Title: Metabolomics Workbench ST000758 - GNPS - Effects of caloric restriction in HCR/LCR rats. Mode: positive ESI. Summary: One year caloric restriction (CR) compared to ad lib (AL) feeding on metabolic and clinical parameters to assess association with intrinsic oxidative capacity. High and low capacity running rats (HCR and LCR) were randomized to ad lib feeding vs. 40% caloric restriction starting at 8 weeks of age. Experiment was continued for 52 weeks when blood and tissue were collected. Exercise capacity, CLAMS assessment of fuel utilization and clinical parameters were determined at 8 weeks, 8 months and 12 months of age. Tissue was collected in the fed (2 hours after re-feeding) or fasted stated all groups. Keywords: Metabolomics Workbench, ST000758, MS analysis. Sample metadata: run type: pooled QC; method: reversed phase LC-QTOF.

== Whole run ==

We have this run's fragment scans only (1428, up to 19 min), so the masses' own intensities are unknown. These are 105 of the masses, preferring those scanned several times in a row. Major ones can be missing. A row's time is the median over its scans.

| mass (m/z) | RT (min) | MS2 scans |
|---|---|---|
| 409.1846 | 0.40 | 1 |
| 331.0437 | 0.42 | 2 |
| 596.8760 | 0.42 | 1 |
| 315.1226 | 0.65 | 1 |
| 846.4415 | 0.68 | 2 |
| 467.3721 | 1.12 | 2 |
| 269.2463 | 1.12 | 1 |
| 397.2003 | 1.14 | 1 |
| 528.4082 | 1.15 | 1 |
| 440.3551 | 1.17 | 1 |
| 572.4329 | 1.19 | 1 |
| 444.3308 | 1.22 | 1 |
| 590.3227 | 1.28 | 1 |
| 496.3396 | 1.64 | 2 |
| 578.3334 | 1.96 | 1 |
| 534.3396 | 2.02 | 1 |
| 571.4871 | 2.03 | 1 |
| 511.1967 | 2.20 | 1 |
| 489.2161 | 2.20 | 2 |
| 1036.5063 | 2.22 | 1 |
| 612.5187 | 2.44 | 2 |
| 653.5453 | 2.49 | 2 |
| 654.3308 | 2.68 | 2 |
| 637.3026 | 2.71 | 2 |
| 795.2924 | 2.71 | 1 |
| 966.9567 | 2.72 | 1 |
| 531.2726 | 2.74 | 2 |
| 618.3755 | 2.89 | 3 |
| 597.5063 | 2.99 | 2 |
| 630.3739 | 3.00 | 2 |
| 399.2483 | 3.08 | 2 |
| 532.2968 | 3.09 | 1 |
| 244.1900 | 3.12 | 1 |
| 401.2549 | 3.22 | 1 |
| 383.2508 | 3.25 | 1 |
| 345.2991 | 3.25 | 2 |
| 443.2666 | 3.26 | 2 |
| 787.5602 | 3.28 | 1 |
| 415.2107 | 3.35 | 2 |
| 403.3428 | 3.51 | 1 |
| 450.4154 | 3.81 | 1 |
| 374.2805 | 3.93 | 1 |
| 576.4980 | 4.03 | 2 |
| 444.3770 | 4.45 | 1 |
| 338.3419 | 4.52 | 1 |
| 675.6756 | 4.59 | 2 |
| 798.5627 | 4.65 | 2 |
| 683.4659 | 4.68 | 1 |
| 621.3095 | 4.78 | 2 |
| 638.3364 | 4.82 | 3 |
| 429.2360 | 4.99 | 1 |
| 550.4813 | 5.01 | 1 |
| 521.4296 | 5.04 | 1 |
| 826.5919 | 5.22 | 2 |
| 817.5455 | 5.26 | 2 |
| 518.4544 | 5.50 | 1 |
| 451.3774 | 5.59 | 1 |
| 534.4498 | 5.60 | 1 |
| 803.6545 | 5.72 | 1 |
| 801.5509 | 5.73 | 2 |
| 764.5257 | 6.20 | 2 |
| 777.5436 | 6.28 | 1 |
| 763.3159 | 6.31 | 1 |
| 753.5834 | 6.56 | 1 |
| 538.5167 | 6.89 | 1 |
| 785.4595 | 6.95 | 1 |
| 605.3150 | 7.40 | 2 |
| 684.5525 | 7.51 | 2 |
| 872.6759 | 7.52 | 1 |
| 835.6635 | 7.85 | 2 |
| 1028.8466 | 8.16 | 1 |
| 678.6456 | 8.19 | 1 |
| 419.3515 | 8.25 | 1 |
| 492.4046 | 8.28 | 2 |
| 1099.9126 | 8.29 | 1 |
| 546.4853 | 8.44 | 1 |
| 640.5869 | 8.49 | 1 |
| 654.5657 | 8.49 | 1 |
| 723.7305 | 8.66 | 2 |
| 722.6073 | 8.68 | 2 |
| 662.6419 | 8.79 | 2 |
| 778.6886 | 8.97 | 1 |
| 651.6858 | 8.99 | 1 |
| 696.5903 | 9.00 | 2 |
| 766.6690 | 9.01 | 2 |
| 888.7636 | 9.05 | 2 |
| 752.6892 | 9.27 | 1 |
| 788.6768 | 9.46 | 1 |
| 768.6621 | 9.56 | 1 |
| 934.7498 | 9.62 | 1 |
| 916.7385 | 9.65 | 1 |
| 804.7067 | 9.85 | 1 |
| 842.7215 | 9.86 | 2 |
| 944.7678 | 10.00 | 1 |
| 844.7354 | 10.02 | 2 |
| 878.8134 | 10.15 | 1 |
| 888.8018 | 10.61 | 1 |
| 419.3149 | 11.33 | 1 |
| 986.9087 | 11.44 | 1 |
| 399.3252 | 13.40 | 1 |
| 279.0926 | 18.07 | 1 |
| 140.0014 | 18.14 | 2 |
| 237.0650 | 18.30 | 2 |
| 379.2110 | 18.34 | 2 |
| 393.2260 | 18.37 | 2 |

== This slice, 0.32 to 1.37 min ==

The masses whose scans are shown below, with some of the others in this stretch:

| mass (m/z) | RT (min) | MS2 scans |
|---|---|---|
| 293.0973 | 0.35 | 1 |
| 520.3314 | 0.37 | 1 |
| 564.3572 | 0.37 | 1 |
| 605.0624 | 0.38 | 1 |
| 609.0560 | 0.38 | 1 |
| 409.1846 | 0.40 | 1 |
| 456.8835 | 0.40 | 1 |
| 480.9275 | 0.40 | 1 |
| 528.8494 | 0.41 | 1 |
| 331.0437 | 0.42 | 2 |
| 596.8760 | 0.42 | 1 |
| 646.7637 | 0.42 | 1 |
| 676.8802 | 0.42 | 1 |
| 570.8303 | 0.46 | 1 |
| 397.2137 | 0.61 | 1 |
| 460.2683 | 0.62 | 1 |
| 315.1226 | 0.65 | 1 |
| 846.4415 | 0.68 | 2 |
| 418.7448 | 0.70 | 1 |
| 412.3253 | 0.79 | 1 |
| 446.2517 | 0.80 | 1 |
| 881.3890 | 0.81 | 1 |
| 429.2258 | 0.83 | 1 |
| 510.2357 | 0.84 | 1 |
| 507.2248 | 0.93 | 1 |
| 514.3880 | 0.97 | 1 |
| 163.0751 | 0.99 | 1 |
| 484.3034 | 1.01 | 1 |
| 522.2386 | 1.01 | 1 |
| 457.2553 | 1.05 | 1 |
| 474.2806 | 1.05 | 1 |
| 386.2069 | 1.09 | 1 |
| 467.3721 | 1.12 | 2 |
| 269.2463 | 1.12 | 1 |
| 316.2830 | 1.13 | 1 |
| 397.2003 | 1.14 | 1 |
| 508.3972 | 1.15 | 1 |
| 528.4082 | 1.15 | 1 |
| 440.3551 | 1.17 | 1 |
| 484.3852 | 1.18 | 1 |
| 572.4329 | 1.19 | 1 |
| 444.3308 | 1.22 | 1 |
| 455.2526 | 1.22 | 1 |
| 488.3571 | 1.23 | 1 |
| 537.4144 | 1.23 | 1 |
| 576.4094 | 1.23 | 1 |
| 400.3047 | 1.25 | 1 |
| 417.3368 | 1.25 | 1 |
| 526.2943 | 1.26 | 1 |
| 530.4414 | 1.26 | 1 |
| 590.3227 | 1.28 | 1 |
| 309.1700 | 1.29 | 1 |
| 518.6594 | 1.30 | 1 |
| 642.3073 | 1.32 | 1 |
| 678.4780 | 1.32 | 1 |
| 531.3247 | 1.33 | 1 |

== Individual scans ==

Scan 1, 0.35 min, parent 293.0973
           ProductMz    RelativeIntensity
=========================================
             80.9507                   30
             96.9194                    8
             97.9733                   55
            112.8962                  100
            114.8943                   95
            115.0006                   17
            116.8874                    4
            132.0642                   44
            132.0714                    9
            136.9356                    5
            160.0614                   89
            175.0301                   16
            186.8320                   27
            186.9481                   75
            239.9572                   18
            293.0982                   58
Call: Ion formula probably C10H17N2O8+. Some main peaks are unassigned, so the spectrum may be mixed.

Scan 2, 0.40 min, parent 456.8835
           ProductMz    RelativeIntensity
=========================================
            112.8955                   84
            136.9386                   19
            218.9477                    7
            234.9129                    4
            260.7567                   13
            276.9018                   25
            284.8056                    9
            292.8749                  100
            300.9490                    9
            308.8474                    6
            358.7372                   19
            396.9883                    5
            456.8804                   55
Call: Likely inorganic or metal-containing ion. Estimated probability 0.80.

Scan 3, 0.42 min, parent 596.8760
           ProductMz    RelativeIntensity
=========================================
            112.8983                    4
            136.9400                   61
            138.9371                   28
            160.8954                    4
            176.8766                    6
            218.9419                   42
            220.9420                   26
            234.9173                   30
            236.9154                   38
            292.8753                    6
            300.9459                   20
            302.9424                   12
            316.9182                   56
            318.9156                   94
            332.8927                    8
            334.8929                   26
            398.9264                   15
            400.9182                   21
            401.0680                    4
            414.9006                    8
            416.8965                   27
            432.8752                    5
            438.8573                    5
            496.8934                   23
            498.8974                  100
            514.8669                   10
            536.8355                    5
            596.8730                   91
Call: Likely inorganic or metal-containing ion. Estimated probability 0.80.

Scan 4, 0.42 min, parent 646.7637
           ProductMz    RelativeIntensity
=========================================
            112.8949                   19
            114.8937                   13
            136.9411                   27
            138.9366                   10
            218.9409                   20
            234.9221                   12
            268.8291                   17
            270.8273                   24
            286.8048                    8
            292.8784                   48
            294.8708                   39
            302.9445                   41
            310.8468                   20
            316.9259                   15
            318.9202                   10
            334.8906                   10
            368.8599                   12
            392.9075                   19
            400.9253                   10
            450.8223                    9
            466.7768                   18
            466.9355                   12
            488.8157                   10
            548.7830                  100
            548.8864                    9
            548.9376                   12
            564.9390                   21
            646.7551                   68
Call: Likely inorganic or metal-containing ion. Estimated probability 0.80.

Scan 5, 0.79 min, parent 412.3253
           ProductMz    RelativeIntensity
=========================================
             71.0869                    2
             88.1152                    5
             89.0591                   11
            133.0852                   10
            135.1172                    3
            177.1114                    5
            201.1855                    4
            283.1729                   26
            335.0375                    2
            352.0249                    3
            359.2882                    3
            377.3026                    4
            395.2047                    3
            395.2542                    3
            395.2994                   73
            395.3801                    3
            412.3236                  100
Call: Precursor loses NH3 to 395.2994. Low-mass fragments fit 89.0591 C4H9O2+.

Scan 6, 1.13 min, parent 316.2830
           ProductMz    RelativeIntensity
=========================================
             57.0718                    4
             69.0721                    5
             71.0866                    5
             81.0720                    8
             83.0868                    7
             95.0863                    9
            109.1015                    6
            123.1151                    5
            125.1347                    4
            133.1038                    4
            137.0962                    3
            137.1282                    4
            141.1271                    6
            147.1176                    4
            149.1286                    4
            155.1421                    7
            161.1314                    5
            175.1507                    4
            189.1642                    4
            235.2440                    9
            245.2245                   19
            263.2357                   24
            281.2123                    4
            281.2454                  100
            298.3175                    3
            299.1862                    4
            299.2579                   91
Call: Precursor loses NH3 to 299.2579, H2O + NH3 to 281.2454. Low-mass fragments fit 109.1015 C8H13+, 95.0863 C7H11+.

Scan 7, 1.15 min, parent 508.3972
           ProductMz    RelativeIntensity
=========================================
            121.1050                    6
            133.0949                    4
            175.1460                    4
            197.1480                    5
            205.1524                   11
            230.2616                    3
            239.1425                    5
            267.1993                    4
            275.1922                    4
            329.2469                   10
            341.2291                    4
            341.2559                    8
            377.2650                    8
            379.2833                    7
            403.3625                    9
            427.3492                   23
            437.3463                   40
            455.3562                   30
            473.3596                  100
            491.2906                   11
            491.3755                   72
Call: Ion formula probably C30H54NO5+. Another ion of the same compound would help confirm this.

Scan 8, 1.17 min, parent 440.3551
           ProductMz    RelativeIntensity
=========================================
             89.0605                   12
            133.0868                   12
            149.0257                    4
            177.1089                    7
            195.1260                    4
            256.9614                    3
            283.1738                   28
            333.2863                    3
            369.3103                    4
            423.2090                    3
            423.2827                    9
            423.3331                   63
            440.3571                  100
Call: Fragments: 423.3331 C22H47O7+, 283.1738 C12H27O7+, 133.0868 C6H13O3+, 89.0605 C4H9O2+. Tentatively CCCCCCCCCCOCCOCCOCCOCCOCCOCCO or a related isomer (C22H46O7, [M+NH4]+). Estimated probability 0.58. Class: Organooxygen compounds.

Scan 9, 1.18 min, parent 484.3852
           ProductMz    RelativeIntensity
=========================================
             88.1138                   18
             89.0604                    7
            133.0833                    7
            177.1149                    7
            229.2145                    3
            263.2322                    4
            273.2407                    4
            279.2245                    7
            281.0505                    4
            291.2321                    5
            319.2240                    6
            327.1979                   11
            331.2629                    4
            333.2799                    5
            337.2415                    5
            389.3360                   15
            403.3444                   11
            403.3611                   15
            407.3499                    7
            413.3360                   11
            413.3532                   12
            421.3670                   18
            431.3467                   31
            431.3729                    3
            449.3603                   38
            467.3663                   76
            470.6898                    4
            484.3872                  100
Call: Ion formula probably C24H54NO8+. A better scan would help confirm this.

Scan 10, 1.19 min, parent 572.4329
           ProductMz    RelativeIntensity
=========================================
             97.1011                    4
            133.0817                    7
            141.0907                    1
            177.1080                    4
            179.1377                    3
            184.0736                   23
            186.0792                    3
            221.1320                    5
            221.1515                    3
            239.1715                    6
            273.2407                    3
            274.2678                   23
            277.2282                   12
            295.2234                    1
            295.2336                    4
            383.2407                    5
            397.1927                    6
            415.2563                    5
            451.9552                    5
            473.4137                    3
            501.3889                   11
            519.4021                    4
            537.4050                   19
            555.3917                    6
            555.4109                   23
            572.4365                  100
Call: Precursor loses NH3 to 555.4109. Low-mass fragments fit 97.1011 C7H13+.

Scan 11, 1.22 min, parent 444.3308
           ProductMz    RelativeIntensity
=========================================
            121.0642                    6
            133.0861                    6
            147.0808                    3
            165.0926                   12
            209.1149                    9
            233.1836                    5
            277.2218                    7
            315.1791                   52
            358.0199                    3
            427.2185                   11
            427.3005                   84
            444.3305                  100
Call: Ion formula C24H46NO6+; adduct and structure open. A better scan would help confirm this.

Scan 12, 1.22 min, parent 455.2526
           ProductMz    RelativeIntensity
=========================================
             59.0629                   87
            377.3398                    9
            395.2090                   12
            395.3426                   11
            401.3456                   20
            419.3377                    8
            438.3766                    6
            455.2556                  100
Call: Ion formula probably C26H35N2O5+. Another ion of the same compound would help confirm this.

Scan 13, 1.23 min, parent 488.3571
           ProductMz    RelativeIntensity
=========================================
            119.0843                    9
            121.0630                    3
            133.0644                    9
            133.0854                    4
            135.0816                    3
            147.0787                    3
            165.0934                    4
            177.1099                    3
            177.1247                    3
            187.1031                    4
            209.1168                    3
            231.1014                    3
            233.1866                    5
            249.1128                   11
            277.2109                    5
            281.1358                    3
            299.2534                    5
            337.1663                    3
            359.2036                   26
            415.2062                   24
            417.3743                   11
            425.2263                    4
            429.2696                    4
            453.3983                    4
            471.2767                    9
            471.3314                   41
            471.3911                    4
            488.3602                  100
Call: Ion formula C26H50NO7+; adduct and structure open. A better scan would help confirm this.

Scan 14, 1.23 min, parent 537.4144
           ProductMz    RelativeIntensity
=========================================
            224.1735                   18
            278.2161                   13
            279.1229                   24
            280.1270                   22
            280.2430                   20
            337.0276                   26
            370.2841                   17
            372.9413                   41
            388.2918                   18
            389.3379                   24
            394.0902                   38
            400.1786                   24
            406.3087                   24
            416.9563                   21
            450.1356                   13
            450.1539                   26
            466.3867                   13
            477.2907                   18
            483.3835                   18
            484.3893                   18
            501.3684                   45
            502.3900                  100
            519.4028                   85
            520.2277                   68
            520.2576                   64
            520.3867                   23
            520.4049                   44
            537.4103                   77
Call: Precursor loses H2O to 519.4028, 3 H2O to 483.3835.

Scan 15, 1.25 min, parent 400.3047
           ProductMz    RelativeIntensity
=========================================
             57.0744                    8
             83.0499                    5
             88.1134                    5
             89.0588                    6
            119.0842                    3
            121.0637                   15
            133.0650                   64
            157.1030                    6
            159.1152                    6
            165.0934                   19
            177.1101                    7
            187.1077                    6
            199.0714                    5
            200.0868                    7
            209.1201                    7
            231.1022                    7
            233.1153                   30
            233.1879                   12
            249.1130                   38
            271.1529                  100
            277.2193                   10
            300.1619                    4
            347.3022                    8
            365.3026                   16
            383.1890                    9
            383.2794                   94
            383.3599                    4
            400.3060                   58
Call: [M+NH4]+ of C22H38O5; best candidate, uncertain: Triton X-45(n=4), CC(C)(C)CC(C)(C)c1ccc(OCCOCCOCCOCCO)cc1. Estimated probability 0.56. Class: Benzene and substituted derivatives.
Possible structures for C22H38O5 [M+NH4]+ (probability):
  Triton X-45(n=4), CC(C)(C)CC(C)(C)c1ccc(OCCOCCOCCOCCO)cc1: 56%
  CCCCCC(C)(C)c1ccc(OCCOCCOCCOCCO)cc1: 3%
  something else: 41%

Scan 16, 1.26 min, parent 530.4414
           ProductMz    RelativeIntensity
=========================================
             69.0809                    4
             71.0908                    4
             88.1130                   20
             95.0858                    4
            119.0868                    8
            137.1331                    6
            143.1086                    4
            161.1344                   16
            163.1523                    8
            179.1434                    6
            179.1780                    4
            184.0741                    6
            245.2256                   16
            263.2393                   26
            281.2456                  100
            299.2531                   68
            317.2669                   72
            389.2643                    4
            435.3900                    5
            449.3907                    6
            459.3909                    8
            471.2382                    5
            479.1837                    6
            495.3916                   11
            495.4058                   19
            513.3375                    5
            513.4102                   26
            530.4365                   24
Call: Ion formula probably C30H60NO6+. A better scan would help confirm this.

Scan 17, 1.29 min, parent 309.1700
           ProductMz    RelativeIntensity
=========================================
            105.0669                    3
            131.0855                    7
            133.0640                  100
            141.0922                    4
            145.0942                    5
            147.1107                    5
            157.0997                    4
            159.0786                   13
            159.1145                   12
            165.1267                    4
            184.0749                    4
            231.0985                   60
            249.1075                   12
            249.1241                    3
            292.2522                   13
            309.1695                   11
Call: Ion formula probably C17H25O5+. A better scan would help confirm this.

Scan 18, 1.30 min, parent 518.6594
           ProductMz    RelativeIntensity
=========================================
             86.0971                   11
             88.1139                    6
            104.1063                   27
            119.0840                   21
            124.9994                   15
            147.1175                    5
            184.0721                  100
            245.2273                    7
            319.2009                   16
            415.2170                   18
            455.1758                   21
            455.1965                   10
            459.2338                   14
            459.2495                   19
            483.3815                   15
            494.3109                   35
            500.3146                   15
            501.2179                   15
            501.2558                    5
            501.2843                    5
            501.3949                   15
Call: Low-mass fragments fit 147.1175 C11H15+, 104.1063 C5H14NO+, 86.0971 C5H12N+. Possible markers: 104.1063 (choline).

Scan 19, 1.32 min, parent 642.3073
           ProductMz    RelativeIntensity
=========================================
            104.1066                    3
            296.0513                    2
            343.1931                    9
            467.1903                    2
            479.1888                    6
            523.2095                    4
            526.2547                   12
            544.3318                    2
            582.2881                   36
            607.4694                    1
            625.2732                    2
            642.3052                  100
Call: Precursor loses C2H4O2 to 582.2881. Low-mass fragments fit 104.1066 C5H14NO+.

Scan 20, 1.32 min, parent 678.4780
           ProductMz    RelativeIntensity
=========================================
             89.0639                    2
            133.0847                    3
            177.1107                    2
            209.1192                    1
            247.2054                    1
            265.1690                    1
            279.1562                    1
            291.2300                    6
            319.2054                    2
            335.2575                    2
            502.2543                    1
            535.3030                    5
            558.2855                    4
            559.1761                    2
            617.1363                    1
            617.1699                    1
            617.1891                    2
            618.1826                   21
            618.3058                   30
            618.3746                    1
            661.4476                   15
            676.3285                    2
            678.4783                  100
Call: Ion formula probably C35H68NO11+. A better scan would help confirm this.

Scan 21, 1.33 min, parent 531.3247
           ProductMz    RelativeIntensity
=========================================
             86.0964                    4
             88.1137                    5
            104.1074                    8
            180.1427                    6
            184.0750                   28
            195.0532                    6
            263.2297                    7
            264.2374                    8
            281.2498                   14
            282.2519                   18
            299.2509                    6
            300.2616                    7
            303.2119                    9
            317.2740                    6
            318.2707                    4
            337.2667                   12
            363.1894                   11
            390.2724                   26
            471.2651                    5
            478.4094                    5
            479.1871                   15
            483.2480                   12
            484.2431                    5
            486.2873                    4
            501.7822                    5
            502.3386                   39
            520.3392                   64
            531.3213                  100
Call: Low-mass fragments fit 104.1074 C5H14NO+, 86.0964 C5H12N+.

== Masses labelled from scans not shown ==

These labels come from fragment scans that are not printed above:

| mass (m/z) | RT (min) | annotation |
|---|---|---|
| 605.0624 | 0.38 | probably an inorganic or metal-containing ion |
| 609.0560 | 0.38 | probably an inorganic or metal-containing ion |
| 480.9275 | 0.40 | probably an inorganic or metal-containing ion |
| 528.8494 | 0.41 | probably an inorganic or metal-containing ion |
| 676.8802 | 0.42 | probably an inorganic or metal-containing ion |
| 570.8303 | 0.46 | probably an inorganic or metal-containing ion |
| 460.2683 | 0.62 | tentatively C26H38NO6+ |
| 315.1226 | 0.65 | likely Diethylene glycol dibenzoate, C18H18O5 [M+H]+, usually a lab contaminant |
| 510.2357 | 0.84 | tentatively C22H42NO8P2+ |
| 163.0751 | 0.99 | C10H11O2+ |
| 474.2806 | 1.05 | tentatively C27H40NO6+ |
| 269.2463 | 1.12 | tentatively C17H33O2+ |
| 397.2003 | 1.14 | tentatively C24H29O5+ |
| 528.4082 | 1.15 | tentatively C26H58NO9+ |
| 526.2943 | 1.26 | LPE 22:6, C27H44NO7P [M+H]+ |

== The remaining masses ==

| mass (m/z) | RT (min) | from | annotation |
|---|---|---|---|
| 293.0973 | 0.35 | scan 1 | tentatively C10H17N2O8+ (the spectrum may be mixed) |
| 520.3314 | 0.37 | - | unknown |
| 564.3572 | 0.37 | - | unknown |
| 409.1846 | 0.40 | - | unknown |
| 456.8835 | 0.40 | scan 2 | probably an inorganic or metal-containing ion |
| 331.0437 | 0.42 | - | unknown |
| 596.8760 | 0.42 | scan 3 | probably an inorganic or metal-containing ion |
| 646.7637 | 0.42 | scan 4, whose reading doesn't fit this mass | unknown |
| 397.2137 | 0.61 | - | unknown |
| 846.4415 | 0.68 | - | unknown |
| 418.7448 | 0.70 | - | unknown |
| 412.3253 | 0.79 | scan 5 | unknown |
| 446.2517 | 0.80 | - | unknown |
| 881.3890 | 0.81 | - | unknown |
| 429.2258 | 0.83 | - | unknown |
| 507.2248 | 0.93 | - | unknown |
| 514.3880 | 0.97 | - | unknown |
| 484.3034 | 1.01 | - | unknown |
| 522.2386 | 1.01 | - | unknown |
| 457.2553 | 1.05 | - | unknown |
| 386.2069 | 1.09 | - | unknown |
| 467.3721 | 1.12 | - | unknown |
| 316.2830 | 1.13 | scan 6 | unknown |
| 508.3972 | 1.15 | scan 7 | tentatively C30H54NO5+ |
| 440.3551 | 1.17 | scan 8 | tentatively CCCCCCCCCCOCCOCCOCCOCCOCCOCCO or an isomer, C22H46O7 [M+NH4]+, usually a lab contaminant |
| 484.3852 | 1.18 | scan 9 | tentatively C24H54NO8+ |
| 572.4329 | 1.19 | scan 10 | unknown |
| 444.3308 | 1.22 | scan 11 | probably C24H46NO6+, in a PEG-type series, so probably a contaminant |
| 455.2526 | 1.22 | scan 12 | tentatively C26H35N2O5+ |
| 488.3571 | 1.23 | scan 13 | probably C26H50NO7+, in a PEG-type series, so probably a contaminant |
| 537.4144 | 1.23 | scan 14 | unknown |
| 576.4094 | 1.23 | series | likely an ethoxylated polymer, in a series 44.026 Da apart in neutral mass |
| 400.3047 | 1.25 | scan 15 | tentatively Triton X-45(n=4), C22H38O5 [M+NH4]+, usually a lab contaminant |
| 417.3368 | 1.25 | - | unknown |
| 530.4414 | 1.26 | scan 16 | tentatively C30H60NO6+ |
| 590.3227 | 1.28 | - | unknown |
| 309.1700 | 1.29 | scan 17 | tentatively C17H25O5+ |
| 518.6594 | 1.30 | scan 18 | unknown |
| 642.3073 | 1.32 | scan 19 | unknown |
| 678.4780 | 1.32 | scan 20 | tentatively C35H68NO11+ |
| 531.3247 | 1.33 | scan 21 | unknown |